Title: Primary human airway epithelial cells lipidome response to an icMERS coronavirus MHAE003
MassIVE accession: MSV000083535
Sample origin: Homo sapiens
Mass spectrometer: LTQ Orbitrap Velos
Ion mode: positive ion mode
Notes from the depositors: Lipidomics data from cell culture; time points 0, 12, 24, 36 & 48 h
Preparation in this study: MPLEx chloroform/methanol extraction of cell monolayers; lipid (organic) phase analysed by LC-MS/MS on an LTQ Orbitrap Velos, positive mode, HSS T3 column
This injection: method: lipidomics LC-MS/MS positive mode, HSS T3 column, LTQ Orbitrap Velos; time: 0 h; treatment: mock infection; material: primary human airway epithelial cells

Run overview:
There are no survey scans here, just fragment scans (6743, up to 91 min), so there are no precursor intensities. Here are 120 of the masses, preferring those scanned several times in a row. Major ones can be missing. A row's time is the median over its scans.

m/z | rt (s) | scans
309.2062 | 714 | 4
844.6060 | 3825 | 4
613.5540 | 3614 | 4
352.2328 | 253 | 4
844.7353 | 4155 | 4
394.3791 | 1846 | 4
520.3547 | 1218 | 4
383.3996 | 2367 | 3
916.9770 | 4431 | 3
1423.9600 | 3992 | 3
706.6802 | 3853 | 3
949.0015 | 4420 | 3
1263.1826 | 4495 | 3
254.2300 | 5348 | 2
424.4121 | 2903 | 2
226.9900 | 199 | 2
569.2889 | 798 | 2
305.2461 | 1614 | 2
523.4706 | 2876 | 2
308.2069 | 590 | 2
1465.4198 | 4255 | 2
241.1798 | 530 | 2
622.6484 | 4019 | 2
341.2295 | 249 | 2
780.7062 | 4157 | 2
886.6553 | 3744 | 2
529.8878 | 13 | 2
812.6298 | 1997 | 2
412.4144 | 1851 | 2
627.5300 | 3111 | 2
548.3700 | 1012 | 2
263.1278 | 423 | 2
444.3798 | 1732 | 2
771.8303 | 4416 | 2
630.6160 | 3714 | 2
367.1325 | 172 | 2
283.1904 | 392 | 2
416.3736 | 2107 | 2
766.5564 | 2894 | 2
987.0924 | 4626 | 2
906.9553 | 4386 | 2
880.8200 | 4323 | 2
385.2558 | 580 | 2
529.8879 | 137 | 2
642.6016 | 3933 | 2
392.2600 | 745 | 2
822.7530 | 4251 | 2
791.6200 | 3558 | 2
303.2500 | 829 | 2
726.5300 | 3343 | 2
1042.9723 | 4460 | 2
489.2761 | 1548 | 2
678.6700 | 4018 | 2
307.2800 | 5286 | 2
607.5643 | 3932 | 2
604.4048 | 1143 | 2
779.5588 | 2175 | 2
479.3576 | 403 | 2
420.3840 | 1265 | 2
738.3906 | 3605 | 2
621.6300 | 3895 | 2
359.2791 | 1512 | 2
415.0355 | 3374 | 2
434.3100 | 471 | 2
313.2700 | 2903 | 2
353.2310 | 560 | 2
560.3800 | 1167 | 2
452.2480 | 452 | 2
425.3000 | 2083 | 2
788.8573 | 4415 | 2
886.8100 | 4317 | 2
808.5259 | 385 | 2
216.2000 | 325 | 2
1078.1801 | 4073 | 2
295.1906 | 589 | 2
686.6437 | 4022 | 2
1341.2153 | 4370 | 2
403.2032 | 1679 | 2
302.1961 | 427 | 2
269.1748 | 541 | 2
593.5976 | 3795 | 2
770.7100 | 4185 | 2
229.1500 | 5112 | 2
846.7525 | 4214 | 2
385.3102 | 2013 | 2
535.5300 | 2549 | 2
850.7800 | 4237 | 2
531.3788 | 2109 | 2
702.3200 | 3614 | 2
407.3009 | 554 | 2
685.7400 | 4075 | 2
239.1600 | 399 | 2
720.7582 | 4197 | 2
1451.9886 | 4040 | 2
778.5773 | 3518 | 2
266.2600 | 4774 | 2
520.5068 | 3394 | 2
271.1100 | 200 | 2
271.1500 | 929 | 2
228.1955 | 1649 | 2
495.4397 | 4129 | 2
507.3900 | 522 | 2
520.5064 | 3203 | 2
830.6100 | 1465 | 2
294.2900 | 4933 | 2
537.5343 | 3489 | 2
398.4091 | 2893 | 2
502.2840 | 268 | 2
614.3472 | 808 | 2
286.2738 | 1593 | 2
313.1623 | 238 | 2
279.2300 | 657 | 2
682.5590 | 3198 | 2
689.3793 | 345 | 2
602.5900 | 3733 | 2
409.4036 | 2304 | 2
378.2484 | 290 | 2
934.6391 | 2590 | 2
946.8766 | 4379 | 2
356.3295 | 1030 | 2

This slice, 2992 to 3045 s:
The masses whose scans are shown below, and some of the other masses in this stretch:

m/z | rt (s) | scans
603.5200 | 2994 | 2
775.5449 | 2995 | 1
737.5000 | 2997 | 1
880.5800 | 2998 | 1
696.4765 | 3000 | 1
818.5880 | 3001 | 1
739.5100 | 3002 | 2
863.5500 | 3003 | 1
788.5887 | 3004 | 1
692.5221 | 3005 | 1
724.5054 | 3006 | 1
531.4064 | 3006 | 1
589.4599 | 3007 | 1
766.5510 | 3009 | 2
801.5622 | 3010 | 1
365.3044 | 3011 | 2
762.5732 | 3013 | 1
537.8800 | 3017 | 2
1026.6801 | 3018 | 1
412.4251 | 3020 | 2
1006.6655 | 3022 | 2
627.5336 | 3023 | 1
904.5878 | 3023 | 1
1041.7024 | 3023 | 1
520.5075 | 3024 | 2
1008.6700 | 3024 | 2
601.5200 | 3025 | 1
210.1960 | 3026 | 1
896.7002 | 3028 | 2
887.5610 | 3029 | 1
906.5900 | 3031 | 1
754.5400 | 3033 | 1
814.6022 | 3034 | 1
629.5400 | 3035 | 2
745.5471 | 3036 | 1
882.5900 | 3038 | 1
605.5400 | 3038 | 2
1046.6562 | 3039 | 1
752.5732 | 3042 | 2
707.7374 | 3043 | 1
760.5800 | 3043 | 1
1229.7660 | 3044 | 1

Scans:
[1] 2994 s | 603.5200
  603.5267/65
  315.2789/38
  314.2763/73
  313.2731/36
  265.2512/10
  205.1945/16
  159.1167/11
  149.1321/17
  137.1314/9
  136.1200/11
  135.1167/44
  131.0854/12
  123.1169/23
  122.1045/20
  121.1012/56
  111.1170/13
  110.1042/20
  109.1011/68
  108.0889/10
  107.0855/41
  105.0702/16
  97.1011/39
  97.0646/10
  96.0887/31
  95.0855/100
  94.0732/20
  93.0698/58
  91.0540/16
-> Small ions: 159.1167 C12H15+, 149.1321 C11H17+, 135.1167 C10H15+, 131.0854 C10H11+, 123.1169 C9H15+, 121.1012 C9H13+, 111.1170 C8H15+, 109.1011 C8H13+, 107.0855 C8H11+, 105.0702 C8H9+, 97.1011 C7H13+, 95.0855 C7H11+, 93.0698 C7H9+, 91.0540 C7H7+. Commonly read as 91.0540 (benzyl or tropylium), though other structures fit. No confident formula. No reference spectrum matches.

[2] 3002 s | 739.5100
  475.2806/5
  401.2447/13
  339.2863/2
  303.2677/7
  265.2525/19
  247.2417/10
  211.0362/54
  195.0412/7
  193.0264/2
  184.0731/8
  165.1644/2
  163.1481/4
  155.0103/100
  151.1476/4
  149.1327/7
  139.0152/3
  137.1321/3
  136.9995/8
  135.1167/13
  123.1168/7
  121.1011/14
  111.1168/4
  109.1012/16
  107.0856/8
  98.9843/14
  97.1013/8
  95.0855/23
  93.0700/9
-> Small ions: 149.1327 C11H17+, 135.1167 C10H15+, 123.1168 C9H15+, 121.1011 C9H13+, 109.1012 C8H13+, 107.0856 C8H11+, 97.1013 C7H13+, 95.0855 C7H11+, 93.0700 C7H9+. Ranked ion formulas (unconfirmed): C38H76O11P+ 0.18; C43H72NaO8+ 0.08. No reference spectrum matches.

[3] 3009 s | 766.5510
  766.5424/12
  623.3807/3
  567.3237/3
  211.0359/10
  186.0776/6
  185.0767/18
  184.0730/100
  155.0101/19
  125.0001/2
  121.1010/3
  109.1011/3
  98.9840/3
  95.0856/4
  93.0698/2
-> Tentatively the lipid PE 35:0;O2 (C40H80NO10P, [M+H]+).
Peaks:
- m/z 211.0359 C6H12O6P+
- m/z 184.0730 C5H15NO4P+
- m/z 155.0101 C3H8O5P+
- m/z 95.0856 C7H11+

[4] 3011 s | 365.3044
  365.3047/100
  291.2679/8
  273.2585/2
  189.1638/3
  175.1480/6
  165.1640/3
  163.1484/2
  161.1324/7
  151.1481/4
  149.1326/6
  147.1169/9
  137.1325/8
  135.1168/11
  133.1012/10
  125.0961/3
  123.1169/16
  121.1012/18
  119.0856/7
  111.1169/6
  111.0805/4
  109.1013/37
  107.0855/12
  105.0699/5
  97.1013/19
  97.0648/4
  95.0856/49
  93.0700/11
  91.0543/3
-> Tentatively the lipid MG 20:2 (C23H42O4, [M+H-H2O]+).
Peaks:
- m/z 365.3047 C23H41O3+ (precursor)
- m/z 291.2679 C20H35O+ (C3H6O2 lost)
- m/z 273.2585 C20H33+ (C3H8O3 lost)
- m/z 189.1638 C14H21+
- m/z 175.1480 C13H19+
- m/z 165.1640 C12H21+
- m/z 163.1484 C12H19+
- m/z 161.1324 C12H17+
- m/z 151.1481 C11H19+
- m/z 149.1326 C11H17+
- m/z 147.1169 C11H15+
- m/z 137.1325 C10H17+
- m/z 135.1168 C10H15+
- m/z 133.1012 C10H13+
- m/z 125.0961 C8H13O+
- m/z 123.1169 C9H15+
- m/z 121.1012 C9H13+
- m/z 119.0856 C9H11+
- m/z 111.1169 C8H15+
- m/z 111.0805 C7H11O+
- m/z 109.1013 C8H13+
- m/z 107.0855 C8H11+
- m/z 105.0699 C8H9+
- m/z 97.1013 C7H13+
- m/z 97.0648 C6H9O+
- m/z 95.0856 C7H11+
- m/z 93.0700 C7H9+
- m/z 91.0543 C7H7+

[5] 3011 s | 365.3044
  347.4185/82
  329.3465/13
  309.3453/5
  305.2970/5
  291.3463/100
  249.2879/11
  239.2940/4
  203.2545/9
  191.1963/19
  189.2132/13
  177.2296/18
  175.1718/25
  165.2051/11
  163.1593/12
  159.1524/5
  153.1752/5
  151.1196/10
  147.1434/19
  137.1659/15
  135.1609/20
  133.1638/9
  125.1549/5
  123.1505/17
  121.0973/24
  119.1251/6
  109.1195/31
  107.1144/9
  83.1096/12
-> Composition C23H41O3+; not identified further. This scan alone may not settle the call. Some main peaks are unassigned, so the spectrum may be mixed.

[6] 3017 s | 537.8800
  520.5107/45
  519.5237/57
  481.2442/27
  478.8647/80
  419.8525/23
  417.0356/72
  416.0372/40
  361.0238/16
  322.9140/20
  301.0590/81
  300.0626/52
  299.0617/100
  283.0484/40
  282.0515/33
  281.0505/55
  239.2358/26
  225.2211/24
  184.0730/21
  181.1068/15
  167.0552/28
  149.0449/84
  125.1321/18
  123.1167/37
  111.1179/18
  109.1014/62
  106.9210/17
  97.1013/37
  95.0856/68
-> Small ions: 125.1321 C9H17+, 123.1167 C9H15+, 109.1014 C8H13+, 97.1013 C7H13+, 95.0856 C7H11+. No confident formula. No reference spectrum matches.

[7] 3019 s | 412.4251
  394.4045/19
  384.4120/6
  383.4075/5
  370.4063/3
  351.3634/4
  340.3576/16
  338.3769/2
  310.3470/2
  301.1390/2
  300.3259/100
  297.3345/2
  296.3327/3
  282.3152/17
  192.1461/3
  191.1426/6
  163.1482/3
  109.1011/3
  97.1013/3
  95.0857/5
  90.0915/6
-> Small ions: 90.0915 C4H12NO+. Ranked ion formulas (unconfirmed): C25H54N3O+ 0.08. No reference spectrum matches.

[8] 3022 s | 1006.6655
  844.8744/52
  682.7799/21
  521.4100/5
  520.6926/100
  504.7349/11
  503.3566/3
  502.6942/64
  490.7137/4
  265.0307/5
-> Composition C52H96NO17+; not identified further. This scan alone may not settle the call. Some main peaks are unassigned, so the spectrum may be mixed.

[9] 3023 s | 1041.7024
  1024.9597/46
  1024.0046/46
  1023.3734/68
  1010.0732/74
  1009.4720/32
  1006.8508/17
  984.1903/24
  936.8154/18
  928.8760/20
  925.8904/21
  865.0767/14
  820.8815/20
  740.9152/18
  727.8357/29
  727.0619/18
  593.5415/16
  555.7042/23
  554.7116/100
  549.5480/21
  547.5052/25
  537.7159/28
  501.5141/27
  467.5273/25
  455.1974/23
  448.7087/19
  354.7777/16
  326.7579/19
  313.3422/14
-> Ion formula probably C52H101N2O18+. Another ion of the same compound would help confirm this. Some main peaks are unassigned, so the spectrum may be mixed.

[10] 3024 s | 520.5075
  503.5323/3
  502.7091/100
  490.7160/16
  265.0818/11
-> Composition C34H66NO2+; not identified further. This scan alone may not settle the call. Some main peaks are unassigned, so the spectrum may be mixed.

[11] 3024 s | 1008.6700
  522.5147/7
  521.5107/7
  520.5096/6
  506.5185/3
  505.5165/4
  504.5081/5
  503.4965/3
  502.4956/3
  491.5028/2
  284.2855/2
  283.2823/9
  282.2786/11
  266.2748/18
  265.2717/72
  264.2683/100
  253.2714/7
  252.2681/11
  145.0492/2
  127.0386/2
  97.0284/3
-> Tentatively iGb3Cer d18:1/16:0, CCCCCCCCCCCCCC=CC(O)C(COC1OC(CO)C(OC2OC(CO)C(O)C(OC3OC(CO)C(O)C(O)C3O)C2O)C(O)C1O)NC(=O)CCCCCCCCCCCCCCC or a related isomer (C52H97NO18, [M+H-H2O]+). Class: Sphingolipids. What was isolated is the M+2 isotope of that ion.

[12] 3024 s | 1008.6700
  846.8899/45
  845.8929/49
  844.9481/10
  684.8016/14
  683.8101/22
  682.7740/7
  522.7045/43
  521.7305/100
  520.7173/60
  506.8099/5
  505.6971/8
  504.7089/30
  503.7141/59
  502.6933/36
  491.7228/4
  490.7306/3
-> Composition C52H96NO17+; not identified further. What was isolated is the M+2 isotope of that ion.

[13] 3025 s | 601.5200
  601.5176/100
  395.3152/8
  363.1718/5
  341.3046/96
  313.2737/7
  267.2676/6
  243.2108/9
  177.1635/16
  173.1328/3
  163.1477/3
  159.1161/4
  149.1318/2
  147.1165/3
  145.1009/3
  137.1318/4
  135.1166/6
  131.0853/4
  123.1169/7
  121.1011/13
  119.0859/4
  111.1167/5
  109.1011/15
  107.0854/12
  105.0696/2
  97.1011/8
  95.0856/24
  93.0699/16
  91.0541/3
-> Ion formula probably C39H69O4+.
Peaks:
- m/z 601.5176 C39H69O4+ (precursor)
- m/z 395.3152 C24H43O4+
- m/z 341.3046 C21H41O3+
- m/z 313.2737 C19H37O3+
- m/z 267.2676 C18H35O+
- m/z 243.2108 C18H27+
- m/z 177.1635 C13H21+
- m/z 135.1166 C10H15+
- m/z 123.1169 C9H15+
- m/z 121.1011 C9H13+
- m/z 111.1167 C8H15+
- m/z 109.1011 C8H13+
- m/z 107.0854 C8H11+
- m/z 97.1011 C7H13+
- m/z 95.0856 C7H11+
- m/z 93.0699 C7H9+

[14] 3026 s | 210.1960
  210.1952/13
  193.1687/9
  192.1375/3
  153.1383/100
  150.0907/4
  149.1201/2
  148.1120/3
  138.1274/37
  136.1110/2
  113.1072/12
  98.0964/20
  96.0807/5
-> Ion C12H24N3+, likely [M+H]+ of C12H23N3; structure open.
Peaks:
- m/z 210.1952 C12H24N3+ (precursor)
- m/z 193.1687 C12H21N2+ (NH3 lost)
- m/z 153.1383 C9H17N2+ (C3H7N lost)
- m/z 138.1274 C9H16N+ (C3H8N2 lost)
- m/z 113.1072 C6H13N2+ (C6H11N lost)
- m/z 98.0964 C6H12N+
- m/z 96.0807 C6H10N+

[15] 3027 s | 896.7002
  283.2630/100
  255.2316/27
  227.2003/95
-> Tentatively CCCCCCCCCCCCCCCC(=O)OCCOCCOCCOCCOCCOCCOCCOCCOCCOCCOC(=O)CCCCCCCCCCC or a related isomer (C48H94O13, [M+NH4]+). Class: Glycerolipids.
Peaks:
- m/z 283.2630 C18H35O2+
- m/z 255.2316 C16H31O2+
- m/z 227.2003 C14H27O2+

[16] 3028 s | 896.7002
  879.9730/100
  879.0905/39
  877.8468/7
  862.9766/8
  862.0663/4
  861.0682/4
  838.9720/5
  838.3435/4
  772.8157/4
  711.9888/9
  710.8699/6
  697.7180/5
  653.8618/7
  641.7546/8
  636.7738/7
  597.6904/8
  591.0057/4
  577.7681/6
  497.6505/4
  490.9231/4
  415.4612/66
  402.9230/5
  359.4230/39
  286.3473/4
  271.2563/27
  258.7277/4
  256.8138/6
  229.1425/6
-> Ion formula probably C48H98NO13+. This scan alone may not settle the call. Some main peaks are unassigned, so the spectrum may be mixed.

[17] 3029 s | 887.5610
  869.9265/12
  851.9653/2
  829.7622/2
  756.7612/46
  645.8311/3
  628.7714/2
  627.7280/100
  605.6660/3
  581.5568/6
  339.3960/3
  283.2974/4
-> Ion formula probably C52H80NaO10+. Some main peaks are unassigned, so the spectrum may be mixed.

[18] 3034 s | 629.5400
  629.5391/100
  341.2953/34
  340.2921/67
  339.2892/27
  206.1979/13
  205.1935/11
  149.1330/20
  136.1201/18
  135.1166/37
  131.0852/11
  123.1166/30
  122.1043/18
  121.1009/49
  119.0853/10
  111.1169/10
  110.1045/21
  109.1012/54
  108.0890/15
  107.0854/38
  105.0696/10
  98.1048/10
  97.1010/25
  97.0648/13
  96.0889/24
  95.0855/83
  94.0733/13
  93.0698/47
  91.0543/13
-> Ion formula probably C41H71O4+.

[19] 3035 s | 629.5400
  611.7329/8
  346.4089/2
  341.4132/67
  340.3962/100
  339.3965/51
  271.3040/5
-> Ion formula probably C41H71O4+. What was isolated is the M+2 isotope of that ion.

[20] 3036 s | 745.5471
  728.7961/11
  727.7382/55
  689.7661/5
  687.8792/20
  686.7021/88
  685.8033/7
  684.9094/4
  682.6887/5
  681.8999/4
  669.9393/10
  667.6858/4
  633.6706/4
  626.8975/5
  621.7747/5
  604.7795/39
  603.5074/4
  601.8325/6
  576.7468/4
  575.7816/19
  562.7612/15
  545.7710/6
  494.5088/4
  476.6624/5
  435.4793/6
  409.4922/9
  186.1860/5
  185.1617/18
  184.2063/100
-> Tentatively the lipid PC 32:3 (C40H74NO8P, [M+NH4]+). Some main peaks are unassigned, so the spectrum may be mixed.

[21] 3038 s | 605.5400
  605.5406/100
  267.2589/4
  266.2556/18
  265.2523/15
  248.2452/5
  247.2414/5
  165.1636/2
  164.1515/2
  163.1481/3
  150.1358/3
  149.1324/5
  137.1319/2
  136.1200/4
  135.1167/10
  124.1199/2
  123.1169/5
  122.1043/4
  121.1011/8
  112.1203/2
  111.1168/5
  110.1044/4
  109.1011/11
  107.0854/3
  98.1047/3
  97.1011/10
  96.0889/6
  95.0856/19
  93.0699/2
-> Small ions: 165.1636 C12H21+, 163.1481 C12H19+, 149.1324 C11H17+, 137.1319 C10H17+, 135.1167 C10H15+, 123.1169 C9H15+, 121.1011 C9H13+, 111.1168 C8H15+, 109.1011 C8H13+, 107.0854 C8H11+, 97.1011 C7H13+, 95.0856 C7H11+, 93.0699 C7H9+. No confident formula. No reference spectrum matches.

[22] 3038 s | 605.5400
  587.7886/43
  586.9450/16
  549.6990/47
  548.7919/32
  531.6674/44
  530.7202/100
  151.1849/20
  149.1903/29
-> Likely inorganic or metal-containing ion.

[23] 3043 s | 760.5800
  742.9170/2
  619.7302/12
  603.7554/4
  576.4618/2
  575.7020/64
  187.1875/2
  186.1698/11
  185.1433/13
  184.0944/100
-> Ion formula probably C42H83NO8P+. This scan alone may not settle the call.

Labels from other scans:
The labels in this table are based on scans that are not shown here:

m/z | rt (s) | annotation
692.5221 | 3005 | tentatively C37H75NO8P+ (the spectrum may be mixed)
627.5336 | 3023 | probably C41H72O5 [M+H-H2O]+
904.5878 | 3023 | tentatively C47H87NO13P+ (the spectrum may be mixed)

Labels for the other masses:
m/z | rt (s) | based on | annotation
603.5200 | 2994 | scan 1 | unknown
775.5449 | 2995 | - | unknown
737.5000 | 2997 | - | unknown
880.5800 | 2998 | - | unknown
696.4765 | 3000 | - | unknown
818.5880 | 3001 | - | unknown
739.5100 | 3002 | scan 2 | unknown
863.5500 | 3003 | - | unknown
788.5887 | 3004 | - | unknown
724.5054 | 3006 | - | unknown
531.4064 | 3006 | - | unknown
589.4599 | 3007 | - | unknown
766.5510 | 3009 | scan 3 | tentatively PE 35:0;O2, C40H80NO10P [M+H]+
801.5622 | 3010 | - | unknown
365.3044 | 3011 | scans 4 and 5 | tentatively MG 20:2, C23H42O4 [M+H-H2O]+
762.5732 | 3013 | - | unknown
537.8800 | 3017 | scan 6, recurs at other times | unknown (perhaps background, or a peak's tail)
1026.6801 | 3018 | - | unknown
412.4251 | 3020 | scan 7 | unknown
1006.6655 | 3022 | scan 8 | probably C52H96NO17+ (the spectrum may be mixed)
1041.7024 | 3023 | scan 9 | tentatively C52H101N2O18+ (the spectrum may be mixed)
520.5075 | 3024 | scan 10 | probably C34H66NO2+ (the spectrum may be mixed)
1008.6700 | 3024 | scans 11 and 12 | perhaps an isotope peak of C52H96NO17+
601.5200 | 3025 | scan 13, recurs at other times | tentatively C39H69O4+ (perhaps background, or a peak's tail)
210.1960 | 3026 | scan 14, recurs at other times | probably C12H23N3 [M+H]+ (perhaps background, or a peak's tail)
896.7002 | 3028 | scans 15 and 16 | tentatively CCCCCCCCCCCCCCCC(=O)OCCOCCOCCOCCOCCOCCOCCOCCOCCOCCOC(=O)CCCCCCCCCCC or an isomer, C48H94O13 [M+NH4]+, usually a lab contaminant
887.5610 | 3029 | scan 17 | tentatively C52H80NaO10+ (the spectrum may be mixed)
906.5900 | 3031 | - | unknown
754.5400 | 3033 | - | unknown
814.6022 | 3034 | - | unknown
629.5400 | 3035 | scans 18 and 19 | perhaps an isotope peak of C41H71O4+
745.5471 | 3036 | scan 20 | tentatively PC 32:3, C40H74NO8P [M+NH4]+ (the spectrum may be mixed)
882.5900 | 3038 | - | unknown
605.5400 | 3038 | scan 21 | unknown
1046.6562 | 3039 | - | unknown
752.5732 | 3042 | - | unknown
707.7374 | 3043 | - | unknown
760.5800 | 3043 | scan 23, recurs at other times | tentatively C42H83NO8P+ (perhaps background, or a peak's tail)
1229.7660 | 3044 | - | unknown